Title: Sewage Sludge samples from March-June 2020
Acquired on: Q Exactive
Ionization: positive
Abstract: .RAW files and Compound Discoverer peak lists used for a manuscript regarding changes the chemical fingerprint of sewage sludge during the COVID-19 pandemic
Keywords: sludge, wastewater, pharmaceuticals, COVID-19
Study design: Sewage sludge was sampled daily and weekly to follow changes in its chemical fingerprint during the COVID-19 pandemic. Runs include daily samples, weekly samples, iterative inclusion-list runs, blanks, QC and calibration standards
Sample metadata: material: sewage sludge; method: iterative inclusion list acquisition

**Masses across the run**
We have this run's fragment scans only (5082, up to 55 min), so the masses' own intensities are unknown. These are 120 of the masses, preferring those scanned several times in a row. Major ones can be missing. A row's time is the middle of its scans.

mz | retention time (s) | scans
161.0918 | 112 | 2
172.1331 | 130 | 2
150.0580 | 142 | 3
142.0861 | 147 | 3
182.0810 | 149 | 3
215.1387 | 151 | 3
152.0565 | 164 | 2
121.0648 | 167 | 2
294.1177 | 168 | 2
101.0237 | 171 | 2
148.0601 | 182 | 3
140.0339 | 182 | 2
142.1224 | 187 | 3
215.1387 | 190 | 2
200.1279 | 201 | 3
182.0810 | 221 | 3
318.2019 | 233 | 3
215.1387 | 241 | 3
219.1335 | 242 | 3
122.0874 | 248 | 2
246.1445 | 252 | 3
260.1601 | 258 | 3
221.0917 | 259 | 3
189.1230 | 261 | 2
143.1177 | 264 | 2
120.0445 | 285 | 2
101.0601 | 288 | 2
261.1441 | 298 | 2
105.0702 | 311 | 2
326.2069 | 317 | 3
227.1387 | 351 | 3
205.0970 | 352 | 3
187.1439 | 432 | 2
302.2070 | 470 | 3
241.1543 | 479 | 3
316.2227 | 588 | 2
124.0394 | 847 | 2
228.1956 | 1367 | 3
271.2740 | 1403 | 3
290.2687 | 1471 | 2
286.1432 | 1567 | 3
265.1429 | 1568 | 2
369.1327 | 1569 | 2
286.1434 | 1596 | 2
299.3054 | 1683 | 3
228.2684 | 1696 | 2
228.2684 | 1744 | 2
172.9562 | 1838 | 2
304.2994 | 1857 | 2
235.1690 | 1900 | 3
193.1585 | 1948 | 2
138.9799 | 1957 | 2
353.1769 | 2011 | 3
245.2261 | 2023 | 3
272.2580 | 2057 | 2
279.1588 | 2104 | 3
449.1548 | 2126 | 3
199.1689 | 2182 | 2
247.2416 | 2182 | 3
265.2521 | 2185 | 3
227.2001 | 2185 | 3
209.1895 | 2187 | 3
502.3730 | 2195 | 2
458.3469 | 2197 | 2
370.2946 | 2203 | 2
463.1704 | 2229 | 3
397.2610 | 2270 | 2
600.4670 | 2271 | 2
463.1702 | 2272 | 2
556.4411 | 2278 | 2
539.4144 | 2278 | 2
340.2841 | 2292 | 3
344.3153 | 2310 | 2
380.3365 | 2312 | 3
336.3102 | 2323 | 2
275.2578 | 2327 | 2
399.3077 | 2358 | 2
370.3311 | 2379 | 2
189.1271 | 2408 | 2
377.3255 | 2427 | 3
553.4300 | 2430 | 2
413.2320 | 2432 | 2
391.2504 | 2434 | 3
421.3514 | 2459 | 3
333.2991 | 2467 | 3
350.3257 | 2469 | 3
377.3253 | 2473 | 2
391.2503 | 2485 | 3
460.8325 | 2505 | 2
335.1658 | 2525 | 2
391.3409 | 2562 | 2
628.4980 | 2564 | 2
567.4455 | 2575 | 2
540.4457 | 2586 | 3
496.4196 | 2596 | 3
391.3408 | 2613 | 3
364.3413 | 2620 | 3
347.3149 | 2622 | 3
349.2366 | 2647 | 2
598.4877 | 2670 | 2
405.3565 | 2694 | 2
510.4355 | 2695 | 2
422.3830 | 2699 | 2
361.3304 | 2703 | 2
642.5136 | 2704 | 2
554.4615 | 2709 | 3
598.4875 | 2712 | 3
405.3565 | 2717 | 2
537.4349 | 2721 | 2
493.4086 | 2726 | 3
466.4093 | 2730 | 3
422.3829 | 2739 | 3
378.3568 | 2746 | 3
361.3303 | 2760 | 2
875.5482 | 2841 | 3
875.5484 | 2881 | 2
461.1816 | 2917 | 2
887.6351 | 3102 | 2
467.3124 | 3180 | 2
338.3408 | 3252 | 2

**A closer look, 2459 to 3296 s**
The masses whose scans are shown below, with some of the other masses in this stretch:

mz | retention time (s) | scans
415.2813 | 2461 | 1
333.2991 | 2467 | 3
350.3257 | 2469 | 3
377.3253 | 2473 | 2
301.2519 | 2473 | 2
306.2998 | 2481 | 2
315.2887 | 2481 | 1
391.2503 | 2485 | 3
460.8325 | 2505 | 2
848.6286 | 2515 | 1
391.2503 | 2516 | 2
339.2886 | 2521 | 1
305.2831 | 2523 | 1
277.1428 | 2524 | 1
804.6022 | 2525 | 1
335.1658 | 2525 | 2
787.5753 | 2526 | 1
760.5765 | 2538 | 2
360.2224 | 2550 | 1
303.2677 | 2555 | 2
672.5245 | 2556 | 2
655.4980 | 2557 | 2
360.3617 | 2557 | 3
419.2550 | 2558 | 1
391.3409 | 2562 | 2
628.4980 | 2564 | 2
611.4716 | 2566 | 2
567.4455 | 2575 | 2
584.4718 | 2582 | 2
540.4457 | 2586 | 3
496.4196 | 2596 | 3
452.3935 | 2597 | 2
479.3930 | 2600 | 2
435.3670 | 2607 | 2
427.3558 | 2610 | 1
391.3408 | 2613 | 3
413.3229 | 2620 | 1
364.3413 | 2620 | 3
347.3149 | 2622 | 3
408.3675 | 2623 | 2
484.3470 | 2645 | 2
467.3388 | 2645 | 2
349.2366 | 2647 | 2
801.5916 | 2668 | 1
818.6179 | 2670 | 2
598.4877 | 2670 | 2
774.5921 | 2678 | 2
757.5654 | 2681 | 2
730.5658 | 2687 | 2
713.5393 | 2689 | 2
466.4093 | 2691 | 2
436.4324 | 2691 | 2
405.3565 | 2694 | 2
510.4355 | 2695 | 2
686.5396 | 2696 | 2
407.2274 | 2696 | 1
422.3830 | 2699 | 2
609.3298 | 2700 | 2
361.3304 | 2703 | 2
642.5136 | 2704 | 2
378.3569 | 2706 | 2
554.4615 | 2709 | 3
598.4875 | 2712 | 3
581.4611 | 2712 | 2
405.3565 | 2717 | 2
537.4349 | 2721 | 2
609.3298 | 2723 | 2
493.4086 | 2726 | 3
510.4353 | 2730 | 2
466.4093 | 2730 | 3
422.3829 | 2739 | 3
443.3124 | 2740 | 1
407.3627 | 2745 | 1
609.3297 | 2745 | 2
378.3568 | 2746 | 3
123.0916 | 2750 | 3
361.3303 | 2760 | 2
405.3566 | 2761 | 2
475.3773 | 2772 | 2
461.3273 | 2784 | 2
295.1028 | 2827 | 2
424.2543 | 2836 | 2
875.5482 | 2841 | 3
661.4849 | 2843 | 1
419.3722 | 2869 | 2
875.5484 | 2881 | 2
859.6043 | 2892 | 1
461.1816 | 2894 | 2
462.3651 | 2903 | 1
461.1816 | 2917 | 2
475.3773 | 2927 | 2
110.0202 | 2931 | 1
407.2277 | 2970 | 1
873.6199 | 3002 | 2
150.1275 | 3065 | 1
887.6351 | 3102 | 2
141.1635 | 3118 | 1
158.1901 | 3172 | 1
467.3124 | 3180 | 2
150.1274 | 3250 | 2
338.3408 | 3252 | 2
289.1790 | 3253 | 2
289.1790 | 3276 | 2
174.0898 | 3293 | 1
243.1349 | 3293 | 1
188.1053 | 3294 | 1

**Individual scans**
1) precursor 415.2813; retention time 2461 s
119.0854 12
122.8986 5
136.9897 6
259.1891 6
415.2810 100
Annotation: Ion formula C21H44KO5+; adduct and structure open. Another ion of the same compound would help confirm this.

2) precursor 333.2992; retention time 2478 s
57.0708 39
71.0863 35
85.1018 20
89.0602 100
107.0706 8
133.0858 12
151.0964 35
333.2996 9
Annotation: Tentatively 2-[2-(2-tridecoxyethoxy)ethoxy]ethanol, CCCCCCCCCCCCCOCCOCCOCCO or a related isomer (C19H40O4, [M+H]+). (p = 0.65).
Fragment ions: m/z 57.0708 C4H9+; m/z 71.0863 C5H11+; m/z 85.1018 C6H13+; m/z 107.0706 C4H11O3+; m/z 151.0964 C6H15O4+; m/z 333.2996 C19H41O4+ (precursor)

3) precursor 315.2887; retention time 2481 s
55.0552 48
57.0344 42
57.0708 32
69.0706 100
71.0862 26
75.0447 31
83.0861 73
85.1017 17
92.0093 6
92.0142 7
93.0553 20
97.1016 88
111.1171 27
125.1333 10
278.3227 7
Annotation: Likely the lipid MG O-16:1 (C19H38O3, [M+H]+). (p = 0.73).
Fragment ions: m/z 55.0552 C4H7+; m/z 57.0344 C3H5O+; m/z 57.0708 C4H9+; m/z 69.0706 C5H9+; m/z 71.0862 C5H11+; m/z 75.0447 C3H7O2+; m/z 83.0861 C6H11+; m/z 85.1017 C6H13+; m/z 93.0553 C3H9O3+; m/z 97.1016 C7H13+; m/z 111.1171 C8H15+; m/z 125.1333 C9H17+

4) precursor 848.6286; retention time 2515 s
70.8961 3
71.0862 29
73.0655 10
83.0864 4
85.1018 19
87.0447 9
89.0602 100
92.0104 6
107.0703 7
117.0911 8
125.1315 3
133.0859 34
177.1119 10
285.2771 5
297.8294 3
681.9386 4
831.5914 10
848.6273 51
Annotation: Small ions: 133.0859 C6H13O3+, 117.0911 C6H13O2+, 107.0703 C4H11O3+, 89.0602 C4H9O2+, 87.0447 C4H7O2+, 85.1018 C6H13+. No formula scored well. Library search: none.

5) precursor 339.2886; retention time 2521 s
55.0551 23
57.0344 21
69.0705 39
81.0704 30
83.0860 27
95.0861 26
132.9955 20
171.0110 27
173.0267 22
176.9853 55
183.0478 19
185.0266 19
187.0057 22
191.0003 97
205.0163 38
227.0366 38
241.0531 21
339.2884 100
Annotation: Ion formula C21H39O3+; adduct and structure open. A better scan would help confirm this.

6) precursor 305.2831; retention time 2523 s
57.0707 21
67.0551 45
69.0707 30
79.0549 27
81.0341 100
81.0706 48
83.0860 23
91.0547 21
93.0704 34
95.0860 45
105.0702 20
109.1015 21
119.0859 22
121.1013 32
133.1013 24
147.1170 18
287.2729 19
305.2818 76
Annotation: Precursor loses H2O to 287.2729. Small ions: 147.1170 C11H15+, 133.1013 C10H13+, 121.1013 C9H13+, 119.0859 C9H11+, 109.1015 C8H13+, 105.0702 C8H9+, 95.0860 C7H11+, 93.0704 C7H9+, 91.0547 C7H7+, 83.0860 C6H11+, 81.0706 C6H9+, 81.0341 C5H5O+, 79.0549 C6H7+. No formula scored well. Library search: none.

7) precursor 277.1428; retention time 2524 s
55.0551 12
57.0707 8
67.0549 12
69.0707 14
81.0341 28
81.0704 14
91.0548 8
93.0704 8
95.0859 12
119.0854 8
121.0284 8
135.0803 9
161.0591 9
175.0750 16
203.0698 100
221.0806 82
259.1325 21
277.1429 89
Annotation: Ion formula C16H21O4+; adduct and structure open. (p = 0.99).
Fragment ions: m/z 55.0551 C4H7+; m/z 57.0707 C4H9+; m/z 67.0549 C5H7+; m/z 69.0707 C5H9+; m/z 81.0341 C5H5O+; m/z 81.0704 C6H9+; m/z 91.0548 C7H7+; m/z 93.0704 C7H9+; m/z 95.0859 C7H11+; m/z 119.0854 C9H11+; m/z 121.0284 C7H5O2+; m/z 135.0803 C9H11O+; m/z 175.0750 C11H11O2+; m/z 221.0806 C12H13O4+; m/z 277.1429 C16H21O4+ (precursor)

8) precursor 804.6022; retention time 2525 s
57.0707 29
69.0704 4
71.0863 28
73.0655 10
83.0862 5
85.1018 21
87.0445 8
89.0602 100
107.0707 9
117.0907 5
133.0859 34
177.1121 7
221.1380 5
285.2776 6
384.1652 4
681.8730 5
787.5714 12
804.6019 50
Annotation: Tentatively CCCCCCCCCCCCCCOCCOCCOCCOCCOCCOCCOCCOCCOCCOCCOCCOCCOCCO or a related isomer (C40H82O14, [M+NH4]+). (p = 0.51).
Fragment ions: m/z 57.0707 C4H9+; m/z 71.0863 C5H11+; m/z 73.0655 C4H9O+; m/z 83.0862 C6H11+; m/z 85.1018 C6H13+; m/z 87.0445 C4H7O2+; m/z 89.0602 C4H9O2+; m/z 107.0707 C4H11O3+; m/z 117.0907 C6H13O2+; m/z 133.0859 C6H13O3+; m/z 177.1121 C8H17O4+; m/z 221.1380 C10H21O5+; m/z 804.6019 C40H86NO14+ (precursor)

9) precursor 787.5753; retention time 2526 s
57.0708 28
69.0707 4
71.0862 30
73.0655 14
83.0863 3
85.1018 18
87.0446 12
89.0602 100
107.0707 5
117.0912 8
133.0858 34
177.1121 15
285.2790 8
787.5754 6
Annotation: Elutes with scan 8, and together they fit one molecule, C40H82O14, as [M+NH4]+ there and [M+H]+ here. Tentatively CCCCCCCCCCCCCCOCCOCCOCCOCCOCCOCCOCCOCCOCCOCCOCCOCCOCCO or a related isomer (C40H82O14, [M+H]+). (p = 0.52).
Fragment ions: m/z 57.0708 C4H9+; m/z 71.0862 C5H11+; m/z 73.0655 C4H9O+; m/z 85.1018 C6H13+; m/z 87.0446 C4H7O2+; m/z 89.0602 C4H9O2+; m/z 107.0707 C4H11O3+; m/z 117.0912 C6H13O2+; m/z 133.0858 C6H13O3+; m/z 177.1121 C8H17O4+; m/z 285.2790 C18H37O2+; m/z 787.5754 C40H83O14+ (precursor)
Chance of each structure for C40H82O14 [M+H]+: CCCCCCCCCCCCCCOCCOCCOCCOCCOCCOCCOCCOCCOCCOCCOCCOCCOCCO: 0.41; not listed: 0.59

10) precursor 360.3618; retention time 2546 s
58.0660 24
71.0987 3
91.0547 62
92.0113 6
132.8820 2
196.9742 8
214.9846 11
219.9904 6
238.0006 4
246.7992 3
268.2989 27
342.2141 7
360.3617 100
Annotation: Tentatively (4-ethylphenyl)methyl-dimethyl-tetradecylazanium, CCCCCCCCCCCCCC[N+](C)(C)Cc1ccc(CC)cc1 or a related isomer (C25H46N, [M]+). A better scan would help confirm this. (p = 0.56).
Fragment ions: m/z 58.0660 C3H8N+; m/z 91.0547 C7H7+; m/z 360.3617 C25H46N+ (precursor)

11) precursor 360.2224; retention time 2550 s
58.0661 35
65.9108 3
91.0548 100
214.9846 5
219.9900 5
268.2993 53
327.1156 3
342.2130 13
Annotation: Precursor loses H2O to 342.2130. Small ions: 91.0548 C7H7+. No formula scored well. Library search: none.

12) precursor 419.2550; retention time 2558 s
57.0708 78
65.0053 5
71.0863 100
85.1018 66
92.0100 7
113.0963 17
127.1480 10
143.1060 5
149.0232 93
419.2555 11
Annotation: Small ions: 127.1480 C9H19+, 113.0963 C7H13O+, 85.1018 C6H13+. No formula scored well. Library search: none.

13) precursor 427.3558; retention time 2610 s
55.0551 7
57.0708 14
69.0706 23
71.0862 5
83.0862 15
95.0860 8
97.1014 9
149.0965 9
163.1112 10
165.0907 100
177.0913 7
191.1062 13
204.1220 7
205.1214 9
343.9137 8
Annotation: Tentatively CC(C)=CCCC(C)=CCCC(C)CCCC1(C)CCc2c(C)c(O)c(C)c(C)c2O1 or a related isomer (C29H46O2, [M+H]+). (p = 0.51).
Fragment ions: m/z 55.0551 C4H7+; m/z 57.0708 C4H9+; m/z 69.0706 C5H9+; m/z 71.0862 C5H11+; m/z 83.0862 C6H11+; m/z 95.0860 C7H11+; m/z 97.1014 C7H13+; m/z 149.0965 C10H13O+; m/z 165.0907 C10H13O2+; m/z 177.0913 C11H13O2+
Chance of each structure for C29H46O2 [M+H]+: CC(C)=CCCC(C)=CCCC(C)CCCC1(C)CCc2c(C)c(O)c(C)c(C)c2O1: 0.48; not listed: 0.52

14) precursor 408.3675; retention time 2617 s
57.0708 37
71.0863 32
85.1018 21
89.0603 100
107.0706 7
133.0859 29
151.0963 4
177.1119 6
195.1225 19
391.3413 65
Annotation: Tentatively 2-[2-[2-(2-tetradecoxyethoxy)ethoxy]ethoxy]ethanol, CCCCCCCCCCCCCCOCCOCCOCCOCCO or a related isomer (C22H46O5, [M+NH4]+). (p = 0.69).
Fragment ions: m/z 57.0708 C4H9+; m/z 71.0863 C5H11+; m/z 85.1018 C6H13+; m/z 107.0706 C4H11O3+; m/z 151.0963 C6H15O4+; m/z 195.1225 C8H19O5+

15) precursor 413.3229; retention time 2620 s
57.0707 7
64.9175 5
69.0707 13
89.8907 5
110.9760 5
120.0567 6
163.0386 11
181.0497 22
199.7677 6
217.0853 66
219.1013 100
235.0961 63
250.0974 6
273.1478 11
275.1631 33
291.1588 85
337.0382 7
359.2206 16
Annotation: Comes out with scan 14, and the two masses fit one molecule, C22H46O5, as [M+NH4]+ there and [M+Na]+ here. That would make the ion C22H46NaO5+.

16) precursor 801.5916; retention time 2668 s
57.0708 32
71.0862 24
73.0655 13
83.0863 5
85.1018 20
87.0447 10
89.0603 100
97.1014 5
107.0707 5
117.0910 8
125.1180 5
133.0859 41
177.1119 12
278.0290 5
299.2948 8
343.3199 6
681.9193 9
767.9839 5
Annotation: Ion C41H85O14+, likely [M+H]+ of C41H84O14; structure open. (p = 0.90).
Fragment ions: m/z 57.0708 C4H9+; m/z 71.0862 C5H11+; m/z 73.0655 C4H9O+; m/z 83.0863 C6H11+; m/z 85.1018 C6H13+; m/z 87.0447 C4H7O2+; m/z 89.0603 C4H9O2+; m/z 97.1014 C7H13+; m/z 107.0707 C4H11O3+; m/z 117.0910 C6H13O2+; m/z 133.0859 C6H13O3+; m/z 177.1119 C8H17O4+; m/z 299.2948 C19H39O2+

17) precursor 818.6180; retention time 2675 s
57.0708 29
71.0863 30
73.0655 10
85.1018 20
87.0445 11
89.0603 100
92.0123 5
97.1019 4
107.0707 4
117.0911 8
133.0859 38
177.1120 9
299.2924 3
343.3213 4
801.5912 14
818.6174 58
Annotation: Appears at about the same time as scan 16, and the two masses fit one molecule, C41H84O14, as [M+H]+ there and [M+NH4]+ here. Tentatively CCCCCCCCCCCCCCCOCCOCCOCCOCCOCCOCCOCCOCCOCCOCCOCCOCCOCCO or a related isomer (C41H84O14, [M+NH4]+). (p = 0.51).
Fragment ions: m/z 57.0708 C4H9+; m/z 71.0863 C5H11+; m/z 73.0655 C4H9O+; m/z 85.1018 C6H13+; m/z 87.0445 C4H7O2+; m/z 89.0603 C4H9O2+; m/z 97.1019 C7H13+; m/z 107.0707 C4H11O3+; m/z 117.0911 C6H13O2+; m/z 133.0859 C6H13O3+; m/z 177.1120 C8H17O4+; m/z 818.6174 C41H88NO14+ (precursor)

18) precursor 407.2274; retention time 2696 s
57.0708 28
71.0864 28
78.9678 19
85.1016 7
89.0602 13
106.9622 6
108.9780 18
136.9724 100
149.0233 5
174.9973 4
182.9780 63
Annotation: Ion C20H39O4S2+, likely [M+H]+ of C20H38O4S2; structure open. (p = 0.89).
Fragment ions: m/z 57.0708 C4H9+; m/z 71.0864 C5H11+; m/z 78.9678 CH3S2+; m/z 85.1016 C6H13+; m/z 106.9622 C2H3OS2+; m/z 108.9780 C2H5OS2+; m/z 136.9724 C3H5O2S2+; m/z 182.9780 C4H7O4S2+
Chance of each structure for C20H38O4S2 [M+H]+: CCCCC(CC)COC(=O)CSSCC(=O)OCC(CC)CCCC: 0.40; CC(C)CCCCCOC(=O)CSSCC(=O)OCCCCCC(C)C: 0.06; octyl 2-[(2-octoxy-2-oxoethyl)disulfanyl]acetate, CCCCCCCCOC(=O)CSSCC(=O)OCCCCCCCC: 0.04; not listed: 0.50

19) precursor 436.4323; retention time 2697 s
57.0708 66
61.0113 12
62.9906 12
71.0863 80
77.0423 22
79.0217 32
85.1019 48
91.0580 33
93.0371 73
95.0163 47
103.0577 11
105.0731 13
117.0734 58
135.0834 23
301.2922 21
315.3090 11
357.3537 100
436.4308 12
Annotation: Small ions: 85.1019 C6H13+. No formula scored well. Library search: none.

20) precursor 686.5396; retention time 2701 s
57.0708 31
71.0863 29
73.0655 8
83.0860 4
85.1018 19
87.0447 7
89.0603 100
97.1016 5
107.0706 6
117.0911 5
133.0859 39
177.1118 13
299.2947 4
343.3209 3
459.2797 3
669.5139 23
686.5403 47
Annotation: Tentatively CCCCCCCCCCCCCCCOCCOCCOCCOCCOCCOCCOCCOCCOCCOCCO or a related isomer (C35H72O11, [M+NH4]+). (p = 0.52).
Fragment ions: m/z 57.0708 C4H9+; m/z 71.0863 C5H11+; m/z 73.0655 C4H9O+; m/z 83.0860 C6H11+; m/z 85.1018 C6H13+; m/z 87.0447 C4H7O2+; m/z 89.0603 C4H9O2+; m/z 97.1016 C7H13+; m/z 107.0706 C4H11O3+; m/z 117.0911 C6H13O2+; m/z 133.0859 C6H13O3+; m/z 177.1118 C8H17O4+; m/z 686.5403 C35H76NO11+ (precursor)
Chance of each structure for C35H72O11 [M+NH4]+: CCCCCCCCCCCCCCCOCCOCCOCCOCCOCCOCCOCCOCCOCCOCCO: 0.40; not listed: 0.60

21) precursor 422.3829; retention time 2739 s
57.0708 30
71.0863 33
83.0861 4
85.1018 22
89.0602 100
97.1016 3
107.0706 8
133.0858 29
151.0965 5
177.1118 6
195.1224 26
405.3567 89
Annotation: Likely 2-[2-[2-(2-pentadecoxyethoxy)ethoxy]ethoxy]ethanol, CCCCCCCCCCCCCCCOCCOCCOCCOCCO or a close isomer (C23H48O5, [M+NH4]+). (p = 0.71). Likely class: Organooxygen compounds.
Fragment ions: m/z 57.0708 C4H9+; m/z 71.0863 C5H11+; m/z 85.1018 C6H13+; m/z 107.0706 C4H11O3+; m/z 151.0965 C6H15O4+; m/z 195.1224 C8H19O5+

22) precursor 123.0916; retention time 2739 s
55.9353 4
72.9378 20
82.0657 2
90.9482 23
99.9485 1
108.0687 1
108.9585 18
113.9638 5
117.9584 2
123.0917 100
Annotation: Ion formula probably C7H11N2+. The call may need more than this one scan.

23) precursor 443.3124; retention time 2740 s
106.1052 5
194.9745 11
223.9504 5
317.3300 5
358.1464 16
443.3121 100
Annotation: Comes out with scan 21, and together they fit one molecule, C23H48O5, as [M+NH4]+ there and [M+K]+ here. That would make the ion C23H48KO5+.

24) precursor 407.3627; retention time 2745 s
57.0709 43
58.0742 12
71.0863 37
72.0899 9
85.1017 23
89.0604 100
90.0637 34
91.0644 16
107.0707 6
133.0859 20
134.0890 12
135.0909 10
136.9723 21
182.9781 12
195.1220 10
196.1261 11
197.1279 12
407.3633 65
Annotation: Small ions: 133.0859 C6H13O3+, 107.0707 C4H11O3+, 89.0604 C4H9O2+, 85.1017 C6H13+. No formula scored well. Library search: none.

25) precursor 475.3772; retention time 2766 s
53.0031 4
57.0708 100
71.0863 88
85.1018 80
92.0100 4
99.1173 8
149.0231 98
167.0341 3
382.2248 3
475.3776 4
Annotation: Ion C30H51O4+, likely [M+H]+ of C30H50O4; structure open. (p = 0.88).
Fragment ions: m/z 57.0708 C4H9+; m/z 71.0863 C5H11+; m/z 85.1018 C6H13+; m/z 99.1173 C7H15+; m/z 149.0231 C8H5O3+; m/z 475.3776 C30H51O4+ (precursor)
Chance of each structure for C30H50O4 [M+H]+: bis(9-methyldecyl) benzene-1,2-dicarboxylate, CC(C)CCCCCCCCOC(=O)c1ccccc1C(=O)OCCCCCCCCC(C)C: 0.15; Diundecyl phthalate, CCCCCCCCCCCOC(=O)c1ccccc1C(=O)OCCCCCCCCCCC: 0.07; bis(3,7,7-trimethyloctyl) benzene-1,2-dicarboxylate, CC(CCCC(C)(C)C)CCOC(=O)c1ccccc1C(=O)OCCC(C)CCCC(C)(C)C: 0.05; not listed: 0.73

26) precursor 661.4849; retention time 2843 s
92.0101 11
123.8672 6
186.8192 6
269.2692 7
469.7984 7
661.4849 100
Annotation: Ion formula C34H70NaO10+; adduct and structure open. Another ion of the same compound would help confirm this.

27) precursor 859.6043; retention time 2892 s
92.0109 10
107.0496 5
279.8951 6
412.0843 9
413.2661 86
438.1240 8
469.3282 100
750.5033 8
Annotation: Ion formula C52H84NaO8+; adduct and structure open. Another ion of the same compound would help confirm this.

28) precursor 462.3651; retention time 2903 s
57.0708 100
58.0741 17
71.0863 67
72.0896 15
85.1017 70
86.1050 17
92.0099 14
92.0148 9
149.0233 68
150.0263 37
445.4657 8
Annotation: Ion C29H49O4+, likely [M+H]+ of C29H48O4; structure open. (p = 0.87) Likely class: Benzene and substituted derivatives. What was isolated is the M+1 isotope of that ion.

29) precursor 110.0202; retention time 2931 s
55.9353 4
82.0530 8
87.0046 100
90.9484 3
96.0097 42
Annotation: Reads as inorganic or metal-containing ion. (p = 0.92)

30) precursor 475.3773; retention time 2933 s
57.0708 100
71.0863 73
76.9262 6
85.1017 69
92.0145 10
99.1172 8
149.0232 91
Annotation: Ion C30H51O4+, likely [M+H]+ of C30H50O4; structure open. (p = 0.88). Likely class: Benzene and substituted derivatives.
Fragment ions: m/z 57.0708 C4H9+; m/z 71.0863 C5H11+; m/z 85.1017 C6H13+; m/z 99.1172 C7H15+; m/z 149.0232 C8H5O3+
Chance of each structure for C30H50O4 [M+H]+: bis(9-methyldecyl) benzene-1,2-dicarboxylate, CC(C)CCCCCCCCOC(=O)c1ccccc1C(=O)OCCCCCCCCC(C)C: 0.15; Diundecyl phthalate, CCCCCCCCCCCOC(=O)c1ccccc1C(=O)OCCCCCCCCCCC: 0.07; bis(3,7,7-trimethyloctyl) benzene-1,2-dicarboxylate, CC(CCCC(C)(C)C)CCOC(=O)c1ccccc1C(=O)OCCC(C)CCCC(C)(C)C: 0.05; not listed: 0.73

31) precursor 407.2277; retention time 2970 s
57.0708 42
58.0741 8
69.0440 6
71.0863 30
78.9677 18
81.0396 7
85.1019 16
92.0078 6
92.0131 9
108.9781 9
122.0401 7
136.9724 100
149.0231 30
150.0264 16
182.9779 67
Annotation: Ion C20H39O4S2+, likely [M+H]+ of C20H38O4S2; structure open. (p = 0.86).
Fragment ions: m/z 57.0708 C4H9+; m/z 71.0863 C5H11+; m/z 78.9677 CH3S2+; m/z 85.1019 C6H13+; m/z 108.9781 C2H5OS2+; m/z 136.9724 C3H5O2S2+; m/z 182.9779 C4H7O4S2+
Chance of each structure for C20H38O4S2 [M+H]+: CCCCC(CC)COC(=O)CSSCC(=O)OCC(CC)CCCC: 0.40; CC(C)CCCCCOC(=O)CSSCC(=O)OCCCCCC(C)C: 0.06; octyl 2-[(2-octoxy-2-oxoethyl)disulfanyl]acetate, CCCCCCCCOC(=O)CSSCC(=O)OCCCCCCCC: 0.04; not listed: 0.50

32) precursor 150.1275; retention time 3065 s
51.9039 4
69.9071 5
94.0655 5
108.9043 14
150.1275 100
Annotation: Ion formula C10H16N+; adduct and structure open.

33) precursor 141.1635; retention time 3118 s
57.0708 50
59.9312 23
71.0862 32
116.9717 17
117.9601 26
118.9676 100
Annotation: Ion formula C10H21+; adduct and structure open. Some main peaks are unassigned, so the spectrum may be mixed.

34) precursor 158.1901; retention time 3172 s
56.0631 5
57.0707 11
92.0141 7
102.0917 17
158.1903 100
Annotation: Ion formula C10H24N+; adduct and structure open.

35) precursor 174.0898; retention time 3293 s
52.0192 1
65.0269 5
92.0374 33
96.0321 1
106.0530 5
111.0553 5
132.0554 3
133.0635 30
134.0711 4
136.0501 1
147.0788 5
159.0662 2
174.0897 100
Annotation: Precursor loses HCN to 147.0788. No formula scored well. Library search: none.

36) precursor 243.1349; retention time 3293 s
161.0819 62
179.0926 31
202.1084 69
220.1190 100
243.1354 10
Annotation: Ion formula C12H15N6+; adduct and structure open. Another ion of the same compound would help confirm this.

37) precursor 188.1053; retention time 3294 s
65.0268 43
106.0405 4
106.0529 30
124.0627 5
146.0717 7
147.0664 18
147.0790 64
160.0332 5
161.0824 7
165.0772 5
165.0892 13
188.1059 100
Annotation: Small ions: 161.0824 C8H9N4+, 146.0717 C8H8N3+. No formula scored well. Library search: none.

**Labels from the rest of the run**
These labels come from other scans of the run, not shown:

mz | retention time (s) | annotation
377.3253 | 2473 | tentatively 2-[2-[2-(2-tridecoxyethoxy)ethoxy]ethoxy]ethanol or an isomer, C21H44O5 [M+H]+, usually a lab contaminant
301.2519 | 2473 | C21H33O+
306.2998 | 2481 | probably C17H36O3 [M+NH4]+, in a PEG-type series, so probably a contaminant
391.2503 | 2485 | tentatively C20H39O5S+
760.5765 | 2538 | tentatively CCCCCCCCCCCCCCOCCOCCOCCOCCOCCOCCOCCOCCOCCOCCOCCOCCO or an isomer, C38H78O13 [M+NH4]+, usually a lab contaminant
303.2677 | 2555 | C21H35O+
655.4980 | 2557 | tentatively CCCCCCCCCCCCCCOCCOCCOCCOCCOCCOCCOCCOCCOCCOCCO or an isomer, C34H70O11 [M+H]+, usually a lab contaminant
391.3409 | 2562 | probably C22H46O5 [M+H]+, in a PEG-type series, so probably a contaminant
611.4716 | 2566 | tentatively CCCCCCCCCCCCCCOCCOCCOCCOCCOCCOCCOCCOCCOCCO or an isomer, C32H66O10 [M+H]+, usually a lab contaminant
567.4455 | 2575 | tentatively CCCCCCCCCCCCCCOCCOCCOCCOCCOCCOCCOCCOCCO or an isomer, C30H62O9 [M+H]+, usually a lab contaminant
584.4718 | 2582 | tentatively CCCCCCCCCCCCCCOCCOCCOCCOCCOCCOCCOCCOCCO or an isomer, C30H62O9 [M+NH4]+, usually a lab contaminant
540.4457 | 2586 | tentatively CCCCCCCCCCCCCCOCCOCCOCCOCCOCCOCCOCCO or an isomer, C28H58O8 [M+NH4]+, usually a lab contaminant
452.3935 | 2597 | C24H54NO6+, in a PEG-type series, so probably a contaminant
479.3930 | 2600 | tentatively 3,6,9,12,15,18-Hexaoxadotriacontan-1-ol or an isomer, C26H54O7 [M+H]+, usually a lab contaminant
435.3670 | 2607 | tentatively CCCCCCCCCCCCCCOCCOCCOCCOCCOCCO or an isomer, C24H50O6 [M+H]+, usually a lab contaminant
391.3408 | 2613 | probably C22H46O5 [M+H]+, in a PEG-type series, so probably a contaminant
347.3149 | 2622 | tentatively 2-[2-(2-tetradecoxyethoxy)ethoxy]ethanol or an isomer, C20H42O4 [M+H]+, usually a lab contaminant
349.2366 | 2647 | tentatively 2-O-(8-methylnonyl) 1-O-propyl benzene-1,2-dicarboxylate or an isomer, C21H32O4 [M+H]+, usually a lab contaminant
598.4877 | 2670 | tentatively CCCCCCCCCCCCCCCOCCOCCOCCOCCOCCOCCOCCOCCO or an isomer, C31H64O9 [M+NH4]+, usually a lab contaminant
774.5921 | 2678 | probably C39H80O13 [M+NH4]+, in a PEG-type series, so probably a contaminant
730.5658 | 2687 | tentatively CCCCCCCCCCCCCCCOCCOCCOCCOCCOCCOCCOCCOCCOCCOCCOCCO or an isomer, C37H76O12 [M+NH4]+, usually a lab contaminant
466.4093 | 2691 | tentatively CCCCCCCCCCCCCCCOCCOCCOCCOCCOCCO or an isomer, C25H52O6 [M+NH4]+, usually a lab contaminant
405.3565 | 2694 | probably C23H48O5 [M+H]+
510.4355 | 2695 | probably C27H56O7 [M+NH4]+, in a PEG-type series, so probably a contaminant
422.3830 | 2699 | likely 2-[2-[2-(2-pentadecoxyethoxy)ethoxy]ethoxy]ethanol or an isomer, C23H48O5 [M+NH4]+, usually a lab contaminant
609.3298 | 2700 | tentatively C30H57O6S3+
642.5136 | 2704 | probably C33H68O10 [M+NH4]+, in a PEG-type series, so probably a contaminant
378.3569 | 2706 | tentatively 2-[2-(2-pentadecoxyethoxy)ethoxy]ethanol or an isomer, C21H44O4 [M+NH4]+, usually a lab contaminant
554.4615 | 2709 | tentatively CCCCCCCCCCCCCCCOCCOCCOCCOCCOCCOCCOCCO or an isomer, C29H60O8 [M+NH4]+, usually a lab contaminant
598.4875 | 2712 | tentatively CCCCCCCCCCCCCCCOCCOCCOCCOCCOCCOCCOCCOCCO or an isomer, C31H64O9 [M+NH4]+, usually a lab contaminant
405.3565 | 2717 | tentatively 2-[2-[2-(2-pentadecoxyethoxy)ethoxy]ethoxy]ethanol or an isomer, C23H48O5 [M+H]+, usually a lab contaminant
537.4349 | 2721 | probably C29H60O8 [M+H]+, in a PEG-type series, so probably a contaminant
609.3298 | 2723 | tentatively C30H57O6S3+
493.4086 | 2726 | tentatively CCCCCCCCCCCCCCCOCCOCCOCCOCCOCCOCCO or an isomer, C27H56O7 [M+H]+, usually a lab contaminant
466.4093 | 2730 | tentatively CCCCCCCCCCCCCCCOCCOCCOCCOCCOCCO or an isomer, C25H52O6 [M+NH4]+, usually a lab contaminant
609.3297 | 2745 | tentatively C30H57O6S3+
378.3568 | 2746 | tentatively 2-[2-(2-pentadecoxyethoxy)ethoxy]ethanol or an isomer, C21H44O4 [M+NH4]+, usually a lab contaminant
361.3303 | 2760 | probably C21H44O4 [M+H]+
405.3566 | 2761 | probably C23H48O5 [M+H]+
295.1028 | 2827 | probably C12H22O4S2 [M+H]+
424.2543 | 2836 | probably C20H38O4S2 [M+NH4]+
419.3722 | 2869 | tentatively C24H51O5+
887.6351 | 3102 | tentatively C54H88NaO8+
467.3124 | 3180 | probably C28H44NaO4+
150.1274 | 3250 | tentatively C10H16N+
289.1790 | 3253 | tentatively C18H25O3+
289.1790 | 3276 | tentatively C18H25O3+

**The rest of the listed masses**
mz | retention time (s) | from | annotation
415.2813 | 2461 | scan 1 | probably C21H44KO5+
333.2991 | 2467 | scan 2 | tentatively 2-[2-(2-tridecoxyethoxy)ethoxy]ethanol or an isomer, C19H40O4 [M+H]+, usually a lab contaminant
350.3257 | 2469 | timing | probably [M+NH4]+ of the molecule that gives 333.2991 (tentatively 2-[2-(2-tridecoxyethoxy)ethoxy]ethanol or an isomer), usually a lab contaminant
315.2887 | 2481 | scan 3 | likely MG O-16:1, C19H38O3 [M+H]+
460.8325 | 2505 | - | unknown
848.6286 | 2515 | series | likely an ethoxylated polymer, one of a series with steps of C2H4O
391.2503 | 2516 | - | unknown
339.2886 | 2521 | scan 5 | probably C21H39O3+
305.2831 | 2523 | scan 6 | unknown
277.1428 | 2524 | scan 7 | C16H21O4+
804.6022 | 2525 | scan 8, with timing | probably [M+NH4]+ of the molecule that gives 787.5753 (C40H82O14), usually a lab contaminant
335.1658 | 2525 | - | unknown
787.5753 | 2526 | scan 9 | tentatively CCCCCCCCCCCCCCOCCOCCOCCOCCOCCOCCOCCOCCOCCOCCOCCOCCOCCO or an isomer, C40H82O14 [M+H]+, usually a lab contaminant
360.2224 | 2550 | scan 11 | unknown
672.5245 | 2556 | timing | probably [M+NH4]+ of the molecule that gives 655.4980 (C34H70O11), usually a lab contaminant
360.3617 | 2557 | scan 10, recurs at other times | tentatively (4-ethylphenyl)methyl-dimethyl-tetradecylazanium or an isomer, C25H46N [M]+, usually a lab contaminant (perhaps background, or a peak's tail)
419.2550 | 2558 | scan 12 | unknown
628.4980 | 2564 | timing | probably [M+NH4]+ of the molecule that gives 611.4716 (tentatively CCCCCCCCCCCCCCOCCOCCOCCOCCOCCOCCOCCOCCOCCO or an isomer), usually a lab contaminant
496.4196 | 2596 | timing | probably [M+NH4]+ of the molecule that gives 479.3930 (tentatively 3,6,9,12,15,18-Hexaoxadotriacontan-1-ol or an isomer), usually a lab contaminant
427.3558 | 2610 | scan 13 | tentatively CC(C)=CCCC(C)=CCCC(C)CCCC1(C)CCc2c(C)c(O)c(C)c(C)c2O1 or an isomer, C29H46O2 [M+H]+
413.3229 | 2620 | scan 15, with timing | probably [M+Na]+ of the molecule that gives 408.3675 (C22H46O5), usually a lab contaminant
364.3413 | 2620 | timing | probably [M+NH4]+ of the molecule that gives 347.3149 (tentatively 2-[2-(2-tetradecoxyethoxy)ethoxy]ethanol or an isomer), usually a lab contaminant
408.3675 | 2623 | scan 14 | tentatively 2-[2-[2-(2-tetradecoxyethoxy)ethoxy]ethoxy]ethanol or an isomer, C22H46O5 [M+NH4]+, usually a lab contaminant
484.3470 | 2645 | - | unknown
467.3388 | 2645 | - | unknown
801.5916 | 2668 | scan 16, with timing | probably [M+H]+ of the molecule that gives 818.6179 (C41H84O14), usually a lab contaminant
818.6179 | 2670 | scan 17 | tentatively CCCCCCCCCCCCCCCOCCOCCOCCOCCOCCOCCOCCOCCOCCOCCOCCOCCOCCO or an isomer, C41H84O14 [M+NH4]+, usually a lab contaminant
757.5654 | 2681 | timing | probably [M+H]+ of the molecule that gives 774.5921 (C39H80O13), in a PEG-type series, so probably a contaminant
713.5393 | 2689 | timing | probably [M+H]+ of the molecule that gives 730.5658 (C37H76O12), usually a lab contaminant
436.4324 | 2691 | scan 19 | unknown
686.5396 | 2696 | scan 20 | tentatively CCCCCCCCCCCCCCCOCCOCCOCCOCCOCCOCCOCCOCCOCCOCCO or an isomer, C35H72O11 [M+NH4]+, usually a lab contaminant
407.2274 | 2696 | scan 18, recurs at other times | probably C20H38O4S2 [M+H]+ (perhaps background, or a peak's tail)
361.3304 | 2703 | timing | probably [M+H]+ of the molecule that gives 378.3569 (tentatively 2-[2-(2-pentadecoxyethoxy)ethoxy]ethanol or an isomer), usually a lab contaminant
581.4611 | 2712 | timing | probably [M+H]+ of the molecule that gives 598.4875 (tentatively CCCCCCCCCCCCCCCOCCOCCOCCOCCOCCOCCOCCOCCO or an isomer), usually a lab contaminant
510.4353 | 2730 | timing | probably [M+NH4]+ of the molecule that gives 493.4086 (tentatively CCCCCCCCCCCCCCCOCCOCCOCCOCCOCCOCCO or an isomer), usually a lab contaminant
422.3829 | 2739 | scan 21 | likely 2-[2-[2-(2-pentadecoxyethoxy)ethoxy]ethoxy]ethanol or an isomer, C23H48O5 [M+NH4]+, usually a lab contaminant
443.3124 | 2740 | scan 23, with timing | probably [M+K]+ of the molecule that gives 422.3829 (C23H48O5), usually a lab contaminant
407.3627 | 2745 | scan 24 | unknown
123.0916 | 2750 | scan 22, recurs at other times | tentatively C7H11N2+ (perhaps background, or a peak's tail)
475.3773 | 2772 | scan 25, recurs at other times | probably C30H50O4 [M+H]+ (perhaps background, or a peak's tail)
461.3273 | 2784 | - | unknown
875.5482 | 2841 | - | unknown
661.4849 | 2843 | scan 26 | probably C34H70NaO10+
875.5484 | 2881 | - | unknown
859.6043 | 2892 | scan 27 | probably C52H84NaO8+
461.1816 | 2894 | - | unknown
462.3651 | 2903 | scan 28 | perhaps an isotope peak of C29H49O4+
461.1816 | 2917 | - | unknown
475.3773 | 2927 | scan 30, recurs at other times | probably C30H50O4 [M+H]+ (perhaps background, or a peak's tail)
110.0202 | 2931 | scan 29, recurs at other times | probably an inorganic or metal-containing ion (perhaps background, or a peak's tail)
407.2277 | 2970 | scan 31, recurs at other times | probably C20H38O4S2 [M+H]+ (perhaps background, or a peak's tail)
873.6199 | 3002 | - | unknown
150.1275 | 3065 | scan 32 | probably C10H16N+
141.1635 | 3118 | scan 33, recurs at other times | probably C10H21+ (the spectrum may be mixed) (perhaps background, or a peak's tail)
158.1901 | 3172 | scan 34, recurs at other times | probably C10H24N+ (perhaps background, or a peak's tail)
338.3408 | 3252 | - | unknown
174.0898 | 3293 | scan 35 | unknown
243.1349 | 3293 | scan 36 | probably C12H15N6+
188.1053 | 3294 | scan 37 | unknown

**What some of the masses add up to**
- At 2467 s, 2 masses probably come from one molecule, tentatively 2-[2-(2-tridecoxyethoxy)ethoxy]ethanol or an isomer (C19H40O4), usually a lab contaminant: 333.2991 [M+H]+ and 350.3257 [M+NH4]+.
- At 2526 s, 2 masses probably come from one molecule, tentatively CCCCCCCCCCCCCCOCCOCCOCCOCCOCCOCCOCCOCCOCCOCCOCCOCCOCCO or an isomer (C40H82O14), usually a lab contaminant: 787.5753 [M+H]+ and 804.6022 [M+NH4]+.
- At 2557 s, 2 masses probably come from one molecule, tentatively CCCCCCCCCCCCCCOCCOCCOCCOCCOCCOCCOCCOCCOCCOCCO or an isomer (C34H70O11), usually a lab contaminant: 655.4980 [M+H]+ and 672.5245 [M+NH4]+.
- At 2566 s, 2 masses probably come from one molecule, tentatively CCCCCCCCCCCCCCOCCOCCOCCOCCOCCOCCOCCOCCOCCO or an isomer (C32H66O10), usually a lab contaminant: 611.4716 [M+H]+ and 628.4980 [M+NH4]+.
- At 2600 s, 2 masses probably come from one molecule, tentatively 3,6,9,12,15,18-Hexaoxadotriacontan-1-ol or an isomer (C26H54O7), usually a lab contaminant: 479.3930 [M+H]+ and 496.4196 [M+NH4]+.
- At 2622 s, 2 masses probably come from one molecule, tentatively 2-[2-(2-tetradecoxyethoxy)ethoxy]ethanol or an isomer (C20H42O4), usually a lab contaminant: 347.3149 [M+H]+ and 364.3413 [M+NH4]+.
- At 2623 s, 2 masses probably come from one molecule, tentatively 2-[2-[2-(2-tetradecoxyethoxy)ethoxy]ethoxy]ethanol or an isomer (C22H46O5), usually a lab contaminant: 408.3675 [M+NH4]+ and 413.3229 [M+Na]+.
- At 2670 s, 2 masses probably come from one molecule, tentatively CCCCCCCCCCCCCCCOCCOCCOCCOCCOCCOCCOCCOCCOCCOCCOCCOCCOCCO or an isomer (C41H84O14), usually a lab contaminant: 818.6179 [M+NH4]+ and 801.5916 [M+H]+.
- At 2678 s, 2 masses probably come from one molecule, C39H80O13, in a PEG-type series, so probably a contaminant: 774.5921 [M+NH4]+ and 757.5654 [M+H]+.
- At 2687 s, 2 masses probably come from one molecule, tentatively CCCCCCCCCCCCCCCOCCOCCOCCOCCOCCOCCOCCOCCOCCOCCOCCO or an isomer (C37H76O12), usually a lab contaminant: 730.5658 [M+NH4]+ and 713.5393 [M+H]+.
- At 2706 s, 2 masses probably come from one molecule, tentatively 2-[2-(2-pentadecoxyethoxy)ethoxy]ethanol or an isomer (C21H44O4), usually a lab contaminant: 378.3569 [M+NH4]+ and 361.3304 [M+H]+.
- At 2712 s, 2 masses probably come from one molecule, tentatively CCCCCCCCCCCCCCCOCCOCCOCCOCCOCCOCCOCCOCCO or an isomer (C31H64O9), usually a lab contaminant: 598.4875 [M+NH4]+ and 581.4611 [M+H]+.
- At 2726 s, 2 masses probably come from one molecule, tentatively CCCCCCCCCCCCCCCOCCOCCOCCOCCOCCOCCO or an isomer (C27H56O7), usually a lab contaminant: 493.4086 [M+H]+ and 510.4353 [M+NH4]+.
- At 2739 s, 2 masses probably come from one molecule, likely 2-[2-[2-(2-pentadecoxyethoxy)ethoxy]ethoxy]ethanol or an isomer (C23H48O5), usually a lab contaminant: 422.3829 [M+NH4]+ and 443.3124 [M+K]+.